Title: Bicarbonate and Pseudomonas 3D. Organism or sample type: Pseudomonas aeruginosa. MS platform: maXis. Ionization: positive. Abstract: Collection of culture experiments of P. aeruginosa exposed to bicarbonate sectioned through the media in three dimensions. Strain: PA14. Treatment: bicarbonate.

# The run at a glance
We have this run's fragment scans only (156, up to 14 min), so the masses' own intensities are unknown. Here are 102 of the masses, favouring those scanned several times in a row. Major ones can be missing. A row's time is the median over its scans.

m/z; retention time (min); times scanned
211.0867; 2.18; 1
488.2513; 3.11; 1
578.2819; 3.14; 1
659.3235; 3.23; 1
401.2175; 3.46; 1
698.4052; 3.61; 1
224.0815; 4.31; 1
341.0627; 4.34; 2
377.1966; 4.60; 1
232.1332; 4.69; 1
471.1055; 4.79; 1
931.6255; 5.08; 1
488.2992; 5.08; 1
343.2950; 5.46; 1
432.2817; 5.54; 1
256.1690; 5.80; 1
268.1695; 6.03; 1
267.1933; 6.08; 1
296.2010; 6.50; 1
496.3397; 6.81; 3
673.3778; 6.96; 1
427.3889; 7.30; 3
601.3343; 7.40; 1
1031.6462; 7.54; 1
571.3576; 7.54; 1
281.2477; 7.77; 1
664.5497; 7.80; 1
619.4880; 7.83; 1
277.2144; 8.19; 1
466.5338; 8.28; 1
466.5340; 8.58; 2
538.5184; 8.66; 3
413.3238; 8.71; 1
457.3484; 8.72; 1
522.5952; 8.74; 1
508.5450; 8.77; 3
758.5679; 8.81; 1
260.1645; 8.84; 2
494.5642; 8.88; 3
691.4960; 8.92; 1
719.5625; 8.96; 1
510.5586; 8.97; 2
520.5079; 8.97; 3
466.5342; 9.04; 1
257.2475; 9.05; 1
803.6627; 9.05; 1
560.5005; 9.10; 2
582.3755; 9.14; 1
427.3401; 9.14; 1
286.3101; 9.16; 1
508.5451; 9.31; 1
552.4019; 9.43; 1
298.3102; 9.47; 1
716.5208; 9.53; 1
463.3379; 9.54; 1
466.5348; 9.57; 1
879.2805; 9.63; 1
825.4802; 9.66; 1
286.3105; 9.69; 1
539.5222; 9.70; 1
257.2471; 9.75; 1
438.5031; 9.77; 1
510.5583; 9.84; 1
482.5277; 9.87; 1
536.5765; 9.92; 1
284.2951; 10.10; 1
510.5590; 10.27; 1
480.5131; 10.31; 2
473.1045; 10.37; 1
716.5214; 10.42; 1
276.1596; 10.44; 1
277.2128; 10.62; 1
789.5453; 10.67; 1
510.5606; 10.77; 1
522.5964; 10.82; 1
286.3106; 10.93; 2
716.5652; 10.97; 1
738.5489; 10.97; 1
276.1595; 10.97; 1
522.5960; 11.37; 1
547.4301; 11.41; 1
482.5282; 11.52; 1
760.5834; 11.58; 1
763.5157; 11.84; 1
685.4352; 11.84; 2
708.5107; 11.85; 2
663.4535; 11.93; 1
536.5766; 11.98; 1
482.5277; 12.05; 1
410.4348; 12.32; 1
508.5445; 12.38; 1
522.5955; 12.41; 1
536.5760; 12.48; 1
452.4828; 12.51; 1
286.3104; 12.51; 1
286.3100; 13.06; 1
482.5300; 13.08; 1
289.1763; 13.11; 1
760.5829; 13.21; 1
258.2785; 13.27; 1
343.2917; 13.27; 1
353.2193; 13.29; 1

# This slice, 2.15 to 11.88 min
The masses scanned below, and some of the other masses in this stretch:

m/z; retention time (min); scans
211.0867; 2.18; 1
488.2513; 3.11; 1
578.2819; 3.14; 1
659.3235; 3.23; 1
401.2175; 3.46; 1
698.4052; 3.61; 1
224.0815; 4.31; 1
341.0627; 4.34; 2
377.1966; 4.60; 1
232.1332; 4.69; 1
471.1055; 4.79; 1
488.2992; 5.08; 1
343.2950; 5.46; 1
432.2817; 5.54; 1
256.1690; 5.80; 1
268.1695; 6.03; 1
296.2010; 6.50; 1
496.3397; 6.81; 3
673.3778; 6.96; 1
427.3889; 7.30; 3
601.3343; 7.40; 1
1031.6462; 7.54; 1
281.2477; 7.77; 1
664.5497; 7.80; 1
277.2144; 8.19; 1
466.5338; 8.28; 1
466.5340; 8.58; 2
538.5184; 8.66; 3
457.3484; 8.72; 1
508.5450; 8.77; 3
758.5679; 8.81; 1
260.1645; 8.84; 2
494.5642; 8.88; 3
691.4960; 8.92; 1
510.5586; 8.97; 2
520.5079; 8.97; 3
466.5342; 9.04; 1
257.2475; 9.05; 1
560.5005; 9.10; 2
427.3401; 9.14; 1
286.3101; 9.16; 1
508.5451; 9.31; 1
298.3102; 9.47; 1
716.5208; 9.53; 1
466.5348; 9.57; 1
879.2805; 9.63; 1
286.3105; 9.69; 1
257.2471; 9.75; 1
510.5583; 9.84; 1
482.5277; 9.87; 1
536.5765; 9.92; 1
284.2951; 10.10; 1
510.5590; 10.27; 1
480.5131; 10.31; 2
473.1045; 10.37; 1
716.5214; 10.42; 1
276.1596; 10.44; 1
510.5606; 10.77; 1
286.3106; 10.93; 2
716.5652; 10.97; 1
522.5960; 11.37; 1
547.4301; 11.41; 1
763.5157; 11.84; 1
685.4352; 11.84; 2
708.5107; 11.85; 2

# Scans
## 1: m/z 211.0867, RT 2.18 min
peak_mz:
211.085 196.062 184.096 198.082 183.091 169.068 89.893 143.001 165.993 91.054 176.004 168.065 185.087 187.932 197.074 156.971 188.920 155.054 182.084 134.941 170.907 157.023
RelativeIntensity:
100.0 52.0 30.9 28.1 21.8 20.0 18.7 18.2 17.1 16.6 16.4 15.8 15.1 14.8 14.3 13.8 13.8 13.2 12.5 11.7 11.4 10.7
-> Likely formula C13H10N2O ([M+H]+, ion C13H11N2O+). Much of the strong signal is not assigned to this ion.

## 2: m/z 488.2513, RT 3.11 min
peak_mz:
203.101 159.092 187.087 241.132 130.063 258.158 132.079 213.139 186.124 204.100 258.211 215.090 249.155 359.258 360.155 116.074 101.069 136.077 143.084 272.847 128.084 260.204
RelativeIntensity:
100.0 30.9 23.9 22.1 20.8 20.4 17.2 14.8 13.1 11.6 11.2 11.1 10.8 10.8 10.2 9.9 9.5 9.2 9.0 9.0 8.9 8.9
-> Best ion formula, uncertain: C24H34N5O6+. Estimated probability 0.58.
Fragment ions: 143.084 = C11H11+; 159.092 = C10H11N2+; 186.124 = C8H16N3O2+; 187.087 = C11H11N2O+; 213.139 = C14H17N2+; 215.090 = C10H15O5+; 241.132 = C15H17N2O+; 249.155 = C9H21N4O4+; 258.158 = C15H20N3O+; 258.211 = C17H26N2+•; 359.258 = C21H33N3O2+•; 360.155 = C18H22N3O5+

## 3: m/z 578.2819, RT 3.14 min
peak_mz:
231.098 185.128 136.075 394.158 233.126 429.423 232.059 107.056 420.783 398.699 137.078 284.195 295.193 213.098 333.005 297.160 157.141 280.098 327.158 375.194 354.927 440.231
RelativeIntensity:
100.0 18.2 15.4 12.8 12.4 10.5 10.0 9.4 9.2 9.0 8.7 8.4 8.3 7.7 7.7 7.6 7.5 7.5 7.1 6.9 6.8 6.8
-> Best ion formula, uncertain: C27H40N5O9+. This scan alone may not settle the call. Estimated probability 0.74.
Fragment ions: 136.075 = C8H10NO+; 185.128 = C9H17N2O2+; 231.098 = C9H15N2O5+; 280.098 = C17H14NO3+; 284.195 = C14H26N3O3+; 297.160 = C18H21N2O2+; 327.158 = C20H23O4+

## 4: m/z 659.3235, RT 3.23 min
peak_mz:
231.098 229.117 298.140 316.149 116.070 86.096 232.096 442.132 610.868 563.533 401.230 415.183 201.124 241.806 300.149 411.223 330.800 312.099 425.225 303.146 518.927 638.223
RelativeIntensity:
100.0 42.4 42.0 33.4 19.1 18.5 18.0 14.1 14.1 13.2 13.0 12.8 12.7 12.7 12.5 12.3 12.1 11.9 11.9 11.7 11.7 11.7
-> Best ion formula, uncertain: C28H47N6O12+. Estimated probability 0.58.
Fragment ions: 86.096 = C5H12N+; 116.070 = C5H10NO2+; 201.124 = C9H17N2O3+; 229.117 = C10H17N2O4+; 232.096 = C13H14NO3+; 298.140 = C13H20N3O5+; 312.099 = C16H14N3O4+; 316.149 = C13H22N3O6+; 442.132 = C19H24NO11+
Possible structures for C28H46N6O12 [M+H]+ (probability): CCC(C)C(NC(=O)C(NC(=O)C(NC(=O)C(N)CC(=O)O)C(C)O)C(C)C)C(=O)N1CCCC1C(=O)NC(CC(=O)O)C(=O)O (0.10); something else (0.90)

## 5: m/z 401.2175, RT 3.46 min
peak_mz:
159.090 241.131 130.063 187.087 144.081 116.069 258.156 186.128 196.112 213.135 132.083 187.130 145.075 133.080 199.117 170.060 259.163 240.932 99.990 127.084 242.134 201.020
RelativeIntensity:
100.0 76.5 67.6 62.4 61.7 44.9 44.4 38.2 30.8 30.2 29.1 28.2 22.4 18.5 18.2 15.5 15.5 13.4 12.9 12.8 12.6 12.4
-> [M+H]+ of C21H28N4O4; probably CC(C)C(NC(=O)C(N)Cc1c[nH]c2ccccc12)C(=O)N1CCCC1C(=O)O or a near isomer. Estimated probability 0.70. Likely class: Carboxylic acids and derivatives.
Fragment ions: 99.990 = C2N2O3+•; 144.081 = C10H10N+; 145.075 = C9H9N2+; 170.060 = C11H8NO+; 186.128 = C13H16N+; 187.087 = C11H11N2O+; 196.112 = C14H14N+; 213.135 = C9H17N4O2+; 241.131 = C15H17N2O+; 259.163 = C12H23N2O4+

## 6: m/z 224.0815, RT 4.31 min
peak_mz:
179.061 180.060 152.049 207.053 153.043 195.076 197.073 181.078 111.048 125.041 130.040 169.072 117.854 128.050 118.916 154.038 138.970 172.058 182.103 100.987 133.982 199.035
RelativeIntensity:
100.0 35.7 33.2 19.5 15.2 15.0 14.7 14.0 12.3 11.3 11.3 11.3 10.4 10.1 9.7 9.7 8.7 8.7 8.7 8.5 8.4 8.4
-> Likely formula C13H9N3O ([M+H]+, ion C13H10N3O+). Estimated probability 0.93.
Fragment ions: 128.050 = C9H6N+ loss of C4H4N2O; 130.040 = C7H4N3+ loss of C6H6O; 152.049 = C11H6N+ loss of C2H4N2O; 179.061 = C12H7N2+ loss of CH3NO
Possible structures for C13H9N3O [M+H]+ (probability): phenazine-1-carboxamide, NC(=O)c1cccc2nc3ccccc3nc12 (0.43); something else (0.57)

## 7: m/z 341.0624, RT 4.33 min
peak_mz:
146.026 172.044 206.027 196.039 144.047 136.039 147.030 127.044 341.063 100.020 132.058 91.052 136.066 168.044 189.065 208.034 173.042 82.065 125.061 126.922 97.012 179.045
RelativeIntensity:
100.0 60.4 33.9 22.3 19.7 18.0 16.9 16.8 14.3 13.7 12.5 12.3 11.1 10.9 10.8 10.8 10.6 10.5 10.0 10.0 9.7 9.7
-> Fragments with one fitting formula: 125.061 C7H9O2+, 82.065 C5H8N+.

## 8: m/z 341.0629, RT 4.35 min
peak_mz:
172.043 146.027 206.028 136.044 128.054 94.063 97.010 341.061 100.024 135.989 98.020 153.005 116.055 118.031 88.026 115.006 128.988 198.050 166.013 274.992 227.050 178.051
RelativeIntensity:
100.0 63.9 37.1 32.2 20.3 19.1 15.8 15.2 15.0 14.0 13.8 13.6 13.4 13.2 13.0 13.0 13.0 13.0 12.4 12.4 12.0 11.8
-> Best ion formula, uncertain: C14H17N2O4S2+. Estimated probability 0.60.
Fragment ions: 97.010 = C5H5S+; 118.031 = C4H8NOS+; 128.988 = C4H3NO2S+•; 135.989 = C3H6NOS2+; 146.027 = C5H8NO2S+; 153.005 = C4H9O2S2+; 166.013 = C7H4NO4+; 172.043 = C7H10NO2S+; 206.028 = C10H8NO2S+; 274.992 = C12H7N2O2S2+; 341.061 = C14H17N2O4S2+ precursor
Possible structures for C14H16N2O4S2 [M+H]+ (probability): Degraded cephaloridine, CC1=C(C(=O)O)NC(C(C=O)NC(=O)Cc2cccs2)SC1 (0.18); CC1(C(=O)O)CSC(C2CSC(c3ccc(O)cc3O)=N2)N1 (in silico) (0.03); COC(=O)C1=NC(C(C=O)NC(=O)Cc2cccs2)SCC1 (in silico) (0.03); something else (0.76)

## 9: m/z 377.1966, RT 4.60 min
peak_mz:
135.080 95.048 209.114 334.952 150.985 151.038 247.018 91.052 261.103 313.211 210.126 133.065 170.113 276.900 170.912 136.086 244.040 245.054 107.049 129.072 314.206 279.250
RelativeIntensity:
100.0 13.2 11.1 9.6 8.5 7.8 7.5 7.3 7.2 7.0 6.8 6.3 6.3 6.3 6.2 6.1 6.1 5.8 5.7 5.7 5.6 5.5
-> [M+H]+ of C21H28O6, probably Bisphenol A bis(2,3-dihydroxypropyl) ether, CC(C)(c1ccc(OCC(O)CO)cc1)c1ccc(OCC(O)CO)cc1. Estimated probability 0.83.
Fragment ions: 95.048 = C6H7O+; 107.049 = C7H7O+; 133.065 = C9H9O+; 135.080 = C9H11O+; 151.038 = C8H7O3+
Possible structures for C21H28O6 [M+H]+ (probability): Bisphenol A bis(2,3-dihydroxypropyl) ether, CC(C)(c1ccc(OCC(O)CO)cc1)c1ccc(OCC(O)CO)cc1 (0.83); something else (0.17)

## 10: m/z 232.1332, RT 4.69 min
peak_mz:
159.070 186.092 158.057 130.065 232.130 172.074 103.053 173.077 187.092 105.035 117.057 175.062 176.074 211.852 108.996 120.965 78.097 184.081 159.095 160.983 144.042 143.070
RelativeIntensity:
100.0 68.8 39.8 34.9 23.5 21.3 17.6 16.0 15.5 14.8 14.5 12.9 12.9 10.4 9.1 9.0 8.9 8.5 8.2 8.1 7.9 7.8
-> The ion is C14H18NO2+. This scan alone may not settle the call. Much of the strong signal is not assigned to this ion.

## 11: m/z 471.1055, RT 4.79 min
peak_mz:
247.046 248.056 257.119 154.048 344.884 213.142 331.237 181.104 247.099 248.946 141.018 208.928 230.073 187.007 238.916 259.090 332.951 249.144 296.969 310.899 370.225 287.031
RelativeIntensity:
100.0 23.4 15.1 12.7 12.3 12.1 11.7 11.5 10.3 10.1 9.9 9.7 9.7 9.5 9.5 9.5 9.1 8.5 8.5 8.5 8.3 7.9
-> Tentatively phenazine-1-carboxylic acid, O=C(O)c1cccc2nc3ccccc3nc12 or a related isomer (C13H8N2O2, [2M+Na]+). Another ion of the same compound would help confirm this. Estimated probability 0.57.

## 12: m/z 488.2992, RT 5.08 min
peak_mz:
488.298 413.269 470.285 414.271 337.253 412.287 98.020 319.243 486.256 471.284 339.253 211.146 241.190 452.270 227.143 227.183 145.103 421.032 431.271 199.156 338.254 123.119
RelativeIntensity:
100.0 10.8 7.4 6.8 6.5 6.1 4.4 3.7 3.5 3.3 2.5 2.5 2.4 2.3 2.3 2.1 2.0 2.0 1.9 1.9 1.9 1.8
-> Tentatively glycocholic acid, CC(CCC(=O)NCC(=O)O)C1CCC2C3C(O)CC4CC(O)CCC4(C)C3CC(O)C12C or a related isomer (C26H43NO6, [M+Na]+). Estimated probability 0.58. Likely class: Steroids and steroid derivatives.
Fragment ions: 98.020 = C2H5NNaO2+; 227.143 = C16H19O+; 319.243 = C24H31+; 337.253 = C24H33O+; 339.253 = C20H35O4+; 413.269 = C26H37O4+; 414.271 = C24H39NaO4+•; 470.285 = C26H41NNaO5+ loss of H2O; 488.298 = C26H43NNaO6+ precursor

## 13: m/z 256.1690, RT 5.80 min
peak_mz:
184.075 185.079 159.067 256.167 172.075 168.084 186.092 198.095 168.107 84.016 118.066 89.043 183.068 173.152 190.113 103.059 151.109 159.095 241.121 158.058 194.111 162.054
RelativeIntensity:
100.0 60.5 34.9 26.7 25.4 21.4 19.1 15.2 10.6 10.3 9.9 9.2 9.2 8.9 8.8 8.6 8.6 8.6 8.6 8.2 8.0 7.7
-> Fragments with one fitting formula: 118.066 C8H8N+.

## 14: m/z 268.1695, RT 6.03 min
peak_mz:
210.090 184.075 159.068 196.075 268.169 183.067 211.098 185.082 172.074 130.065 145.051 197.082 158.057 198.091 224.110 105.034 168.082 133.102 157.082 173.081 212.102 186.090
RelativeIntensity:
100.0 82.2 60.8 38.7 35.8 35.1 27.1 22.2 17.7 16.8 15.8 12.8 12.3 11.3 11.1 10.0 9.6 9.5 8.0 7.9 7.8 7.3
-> Formula only (level 4): C18H21NO, [M+H]+.
Fragment ions: 105.034 = C7H5O+; 130.065 = C9H8N+; 133.102 = C10H13+; 159.068 = C10H9NO+•; 168.082 = C12H10N+; 183.067 = C12H9NO+•; 184.075 = C12H10NO+ loss of C6H12; 185.082 = C12H11NO+•; 186.090 = C12H12NO+ loss of C6H10; 196.075 = C13H10NO+ loss of C5H12; 198.091 = C13H12NO+ loss of C5H10; 210.090 = C14H12NO+ loss of C4H10; 211.098 = C14H13NO+•; 268.169 = C18H22NO+ precursor

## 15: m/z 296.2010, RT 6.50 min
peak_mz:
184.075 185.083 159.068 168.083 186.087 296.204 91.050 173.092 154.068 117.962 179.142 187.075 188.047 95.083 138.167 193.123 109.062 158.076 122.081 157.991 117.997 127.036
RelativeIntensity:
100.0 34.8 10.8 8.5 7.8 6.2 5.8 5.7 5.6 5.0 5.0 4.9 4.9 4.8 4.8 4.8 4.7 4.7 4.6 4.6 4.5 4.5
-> Candidate ion formulas, none certain: C20H26NO+, score 0.61. If right, neutral C20H25NO, [M+H]+. Assuming C20H26NO+: fragments: 184.075 C12H10NO+, 179.142 C12H19O+.

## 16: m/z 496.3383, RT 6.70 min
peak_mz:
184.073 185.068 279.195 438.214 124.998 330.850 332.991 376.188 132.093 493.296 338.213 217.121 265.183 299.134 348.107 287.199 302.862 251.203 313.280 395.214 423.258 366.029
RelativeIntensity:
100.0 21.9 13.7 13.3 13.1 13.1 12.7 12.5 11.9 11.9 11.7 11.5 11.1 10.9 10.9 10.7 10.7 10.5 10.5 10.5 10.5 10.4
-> Best ion formula, uncertain: C24H51NO7P+.

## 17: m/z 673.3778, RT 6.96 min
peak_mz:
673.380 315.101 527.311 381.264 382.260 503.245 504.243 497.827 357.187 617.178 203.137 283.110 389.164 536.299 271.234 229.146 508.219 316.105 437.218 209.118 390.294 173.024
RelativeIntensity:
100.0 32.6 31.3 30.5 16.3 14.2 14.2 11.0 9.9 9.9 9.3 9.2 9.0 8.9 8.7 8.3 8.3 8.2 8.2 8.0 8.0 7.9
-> Best ion formula, uncertain: C32H58NaO13+.

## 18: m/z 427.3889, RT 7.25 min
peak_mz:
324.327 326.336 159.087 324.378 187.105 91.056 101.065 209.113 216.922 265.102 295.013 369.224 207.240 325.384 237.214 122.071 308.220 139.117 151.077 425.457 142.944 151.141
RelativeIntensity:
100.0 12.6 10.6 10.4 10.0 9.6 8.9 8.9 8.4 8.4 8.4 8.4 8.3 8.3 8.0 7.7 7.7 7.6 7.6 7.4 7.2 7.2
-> Best ion formula, uncertain: C25H51N2O3+. Estimated probability 0.65.
Fragment ions: 324.327 = C21H42NO+; 325.384 = C23H49+
Possible structures for C25H50N2O3 [M+H]+ (probability): carboxymethyl-dimethyl-[3-(octadecanoylamino)propyl]azanium, CCCCCCCCCCCCCCCCCC(=O)NCCC[N+](C)(C)CC(=O)[O-] (0.38); CC(C)CCCCCCCCCCCCCCC(=O)NCCC[N+](C)(C)CC(=O)[O-] (0.08); CC(C)CCCCCCCCCCCCCCC(=O)NCCC[N+]1([O-])CCOCC1 (0.03); something else (0.51)

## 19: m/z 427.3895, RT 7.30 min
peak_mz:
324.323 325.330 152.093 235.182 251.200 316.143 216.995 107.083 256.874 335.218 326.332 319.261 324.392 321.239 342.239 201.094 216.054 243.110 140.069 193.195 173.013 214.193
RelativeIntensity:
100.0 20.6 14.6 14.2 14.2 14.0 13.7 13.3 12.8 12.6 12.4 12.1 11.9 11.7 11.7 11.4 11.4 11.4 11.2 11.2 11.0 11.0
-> Best ion formula, uncertain: C25H51N2O3+. This scan alone may not settle the call. Much of the strong signal is not assigned to this ion.

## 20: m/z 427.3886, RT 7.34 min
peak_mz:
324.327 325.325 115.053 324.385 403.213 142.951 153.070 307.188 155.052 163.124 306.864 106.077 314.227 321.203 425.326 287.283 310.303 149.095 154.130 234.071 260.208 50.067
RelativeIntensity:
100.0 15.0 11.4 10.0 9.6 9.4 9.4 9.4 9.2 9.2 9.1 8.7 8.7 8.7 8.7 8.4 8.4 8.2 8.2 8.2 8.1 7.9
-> Likely formula C25H50N2O3 ([M+H]+, ion C25H51N2O3+). This scan alone may not settle the call. Estimated probability 0.78.
Fragment ions: 115.053 = C9H7+; 149.095 = C10H13O+; 324.327 = C21H42NO+
Possible structures for C25H50N2O3 [M+H]+ (probability): carboxymethyl-dimethyl-[3-(octadecanoylamino)propyl]azanium, CCCCCCCCCCCCCCCCCC(=O)NCCC[N+](C)(C)CC(=O)[O-] (0.36); CC(C)CCCCCCCCCCCCCCC(=O)NCCC[N+](C)(C)CC(=O)[O-] (0.07); something else (0.57)

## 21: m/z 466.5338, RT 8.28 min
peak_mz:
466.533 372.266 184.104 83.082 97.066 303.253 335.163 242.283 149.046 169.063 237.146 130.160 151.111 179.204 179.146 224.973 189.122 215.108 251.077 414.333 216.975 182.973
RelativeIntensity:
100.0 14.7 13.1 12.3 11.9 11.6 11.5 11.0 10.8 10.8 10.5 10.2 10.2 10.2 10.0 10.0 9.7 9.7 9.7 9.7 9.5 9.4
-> Best ion formula, uncertain: C32H68N+.

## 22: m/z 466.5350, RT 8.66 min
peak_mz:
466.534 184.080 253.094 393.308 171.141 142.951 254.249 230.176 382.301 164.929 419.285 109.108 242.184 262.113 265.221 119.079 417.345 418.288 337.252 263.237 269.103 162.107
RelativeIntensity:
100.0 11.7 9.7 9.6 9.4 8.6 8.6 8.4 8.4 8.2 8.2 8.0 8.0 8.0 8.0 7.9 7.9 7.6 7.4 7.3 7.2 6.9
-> Best ion formula, uncertain: C32H68N+.

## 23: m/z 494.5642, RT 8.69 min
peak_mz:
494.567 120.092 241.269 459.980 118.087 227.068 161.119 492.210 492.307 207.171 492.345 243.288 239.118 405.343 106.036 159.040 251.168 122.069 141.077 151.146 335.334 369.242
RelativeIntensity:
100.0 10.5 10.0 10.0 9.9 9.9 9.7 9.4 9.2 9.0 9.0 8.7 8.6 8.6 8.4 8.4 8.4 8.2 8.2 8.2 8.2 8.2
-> Best ion formula, uncertain: C34H72N+. This scan alone may not settle the call.

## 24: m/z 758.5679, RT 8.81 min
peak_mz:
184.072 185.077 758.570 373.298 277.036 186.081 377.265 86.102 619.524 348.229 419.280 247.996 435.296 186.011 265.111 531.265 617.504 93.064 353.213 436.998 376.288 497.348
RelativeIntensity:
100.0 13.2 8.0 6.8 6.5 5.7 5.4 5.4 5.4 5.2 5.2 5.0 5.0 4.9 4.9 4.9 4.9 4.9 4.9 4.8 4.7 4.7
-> Lipid PC 34:2 (C42H80NO8P, [M+H]+); chains and positions are not fixed. Estimated probability 0.98.
Fragment ions: 184.072 = C5H15NO4P+; 247.996 = C7H7NO7P+; 348.229 = C17H35NO4P+; 617.504 = C39H70O3P+; 758.570 = C42H81NO8P+ precursor

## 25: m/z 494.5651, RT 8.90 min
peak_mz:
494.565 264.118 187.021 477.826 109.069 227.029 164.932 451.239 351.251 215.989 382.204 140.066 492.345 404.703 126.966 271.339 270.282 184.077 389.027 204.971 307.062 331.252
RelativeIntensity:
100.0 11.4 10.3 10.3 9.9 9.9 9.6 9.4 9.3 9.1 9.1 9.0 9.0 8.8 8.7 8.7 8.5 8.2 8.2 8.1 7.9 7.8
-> Best ion formula, uncertain: C34H72N+. This scan alone may not settle the call.

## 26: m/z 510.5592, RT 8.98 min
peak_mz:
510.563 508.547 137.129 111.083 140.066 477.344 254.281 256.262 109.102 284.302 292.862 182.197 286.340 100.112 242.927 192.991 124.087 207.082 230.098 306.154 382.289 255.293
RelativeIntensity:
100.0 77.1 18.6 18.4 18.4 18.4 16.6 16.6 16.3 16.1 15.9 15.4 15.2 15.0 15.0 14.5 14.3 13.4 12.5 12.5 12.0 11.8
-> Best ion formula, uncertain: C34H72NO+. This scan alone may not settle the call. Much of the strong signal is not assigned to this ion.

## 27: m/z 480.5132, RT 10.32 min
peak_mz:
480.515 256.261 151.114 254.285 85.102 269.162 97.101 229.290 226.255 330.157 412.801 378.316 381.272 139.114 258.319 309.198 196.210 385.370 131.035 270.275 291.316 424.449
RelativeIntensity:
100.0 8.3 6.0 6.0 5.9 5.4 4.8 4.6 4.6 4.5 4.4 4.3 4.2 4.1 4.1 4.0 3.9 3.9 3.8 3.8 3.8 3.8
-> Best ion formula, uncertain: C32H66NO+.

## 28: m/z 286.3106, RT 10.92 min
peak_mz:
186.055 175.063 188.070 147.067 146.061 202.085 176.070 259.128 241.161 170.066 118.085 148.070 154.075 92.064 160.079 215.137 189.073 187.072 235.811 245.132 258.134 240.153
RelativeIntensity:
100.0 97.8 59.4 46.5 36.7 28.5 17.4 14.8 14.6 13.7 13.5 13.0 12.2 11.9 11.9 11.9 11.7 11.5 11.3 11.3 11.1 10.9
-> Best ion formula, uncertain: C18H40NO+. Much of the strong signal is not assigned to this ion.

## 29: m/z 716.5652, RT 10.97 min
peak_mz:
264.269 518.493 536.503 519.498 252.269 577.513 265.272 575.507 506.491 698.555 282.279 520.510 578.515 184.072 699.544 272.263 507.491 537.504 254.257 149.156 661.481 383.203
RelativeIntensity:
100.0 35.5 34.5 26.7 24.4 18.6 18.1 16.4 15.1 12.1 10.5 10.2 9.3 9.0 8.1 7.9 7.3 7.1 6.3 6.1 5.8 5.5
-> Tentative: HexCer 34:1;O3 (C40H77NO9, [M+H]+). Belongs to hexosylceramide.
Fragment ions: 252.269 = C17H34N+; 264.269 = C18H34N+; 282.279 = C18H36NO+; 506.491 = C33H64NO2+; 518.493 = C34H64NO2+; 520.510 = C34H66NO2+; 536.503 = C34H66NO3+

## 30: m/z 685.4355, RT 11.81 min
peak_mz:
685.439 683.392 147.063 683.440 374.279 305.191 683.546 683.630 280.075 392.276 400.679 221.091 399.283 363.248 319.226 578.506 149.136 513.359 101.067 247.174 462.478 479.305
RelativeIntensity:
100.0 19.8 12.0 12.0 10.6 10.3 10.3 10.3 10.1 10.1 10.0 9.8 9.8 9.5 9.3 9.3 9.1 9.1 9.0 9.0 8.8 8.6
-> Best ion formula, uncertain: C42H63NaO4P+. Another ion of the same compound would help confirm this.

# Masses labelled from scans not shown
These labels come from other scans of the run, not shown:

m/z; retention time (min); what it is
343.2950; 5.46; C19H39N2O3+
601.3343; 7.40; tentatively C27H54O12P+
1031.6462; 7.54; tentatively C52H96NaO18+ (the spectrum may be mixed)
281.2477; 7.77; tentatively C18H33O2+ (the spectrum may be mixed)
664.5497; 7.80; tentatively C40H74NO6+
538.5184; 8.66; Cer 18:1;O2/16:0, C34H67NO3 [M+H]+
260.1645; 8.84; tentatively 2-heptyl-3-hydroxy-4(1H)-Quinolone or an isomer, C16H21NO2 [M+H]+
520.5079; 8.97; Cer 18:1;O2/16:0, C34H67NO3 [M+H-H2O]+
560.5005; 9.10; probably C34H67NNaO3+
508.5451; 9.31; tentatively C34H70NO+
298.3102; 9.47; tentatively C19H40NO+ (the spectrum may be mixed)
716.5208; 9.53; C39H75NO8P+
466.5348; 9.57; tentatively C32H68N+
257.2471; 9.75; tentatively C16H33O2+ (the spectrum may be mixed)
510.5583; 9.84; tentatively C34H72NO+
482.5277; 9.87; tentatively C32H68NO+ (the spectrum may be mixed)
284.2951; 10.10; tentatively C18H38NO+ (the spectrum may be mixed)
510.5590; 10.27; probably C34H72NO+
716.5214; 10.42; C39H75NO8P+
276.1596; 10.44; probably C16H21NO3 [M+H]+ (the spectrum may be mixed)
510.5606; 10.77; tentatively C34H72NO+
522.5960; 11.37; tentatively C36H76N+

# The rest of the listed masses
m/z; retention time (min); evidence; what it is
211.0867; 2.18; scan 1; probably C13H10N2O [M+H]+ (the spectrum may be mixed)
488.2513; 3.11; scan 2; tentatively C24H34N5O6+
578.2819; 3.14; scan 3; tentatively C27H40N5O9+
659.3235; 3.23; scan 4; tentatively C28H47N6O12+
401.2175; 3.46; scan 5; likely CC(C)C(NC(=O)C(N)Cc1c[nH]c2ccccc12)C(=O)N1CCCC1C(=O)O or an isomer, C21H28N4O4 [M+H]+
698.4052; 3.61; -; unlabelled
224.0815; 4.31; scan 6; probably C13H9N3O [M+H]+
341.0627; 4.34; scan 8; tentatively C14H17N2O4S2+
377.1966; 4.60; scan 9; likely Bisphenol A bis(2,3-dihydroxypropyl) ether, C21H28O6 [M+H]+, usually a lab contaminant
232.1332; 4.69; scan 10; probably C14H18NO2+ (the spectrum may be mixed)
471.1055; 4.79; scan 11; tentatively phenazine-1-carboxylic acid or an isomer, C13H8N2O2 [2M+Na]+
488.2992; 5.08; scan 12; tentatively glycocholic acid or an isomer, C26H43NO6 [M+Na]+
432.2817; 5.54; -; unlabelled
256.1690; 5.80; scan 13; unlabelled
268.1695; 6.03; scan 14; probably C18H21NO [M+H]+
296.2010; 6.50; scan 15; unlabelled
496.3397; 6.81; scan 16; tentatively C24H51NO7P+
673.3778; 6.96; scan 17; tentatively C32H58NaO13+
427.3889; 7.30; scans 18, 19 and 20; probably C25H50N2O3 [M+H]+
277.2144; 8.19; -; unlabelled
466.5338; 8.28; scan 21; tentatively C32H68N+
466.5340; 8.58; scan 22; tentatively C32H68N+
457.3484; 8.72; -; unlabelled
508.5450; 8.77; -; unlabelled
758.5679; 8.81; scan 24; PC 34:2, C42H80NO8P [M+H]+
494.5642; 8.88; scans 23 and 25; tentatively C34H72N+
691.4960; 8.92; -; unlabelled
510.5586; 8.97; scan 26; tentatively C34H72NO+ (the spectrum may be mixed)
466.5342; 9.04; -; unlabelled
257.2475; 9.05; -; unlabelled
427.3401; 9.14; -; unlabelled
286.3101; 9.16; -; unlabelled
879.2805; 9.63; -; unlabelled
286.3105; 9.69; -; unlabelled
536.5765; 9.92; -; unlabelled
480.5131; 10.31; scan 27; tentatively C32H66NO+
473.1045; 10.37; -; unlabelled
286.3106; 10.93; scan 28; tentatively C18H40NO+ (the spectrum may be mixed)
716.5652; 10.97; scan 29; tentatively HexCer 34:1;O3 or an isomer, C40H77NO9 [M+H]+
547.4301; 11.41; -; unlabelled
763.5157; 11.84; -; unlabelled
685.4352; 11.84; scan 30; tentatively C42H63NaO4P+
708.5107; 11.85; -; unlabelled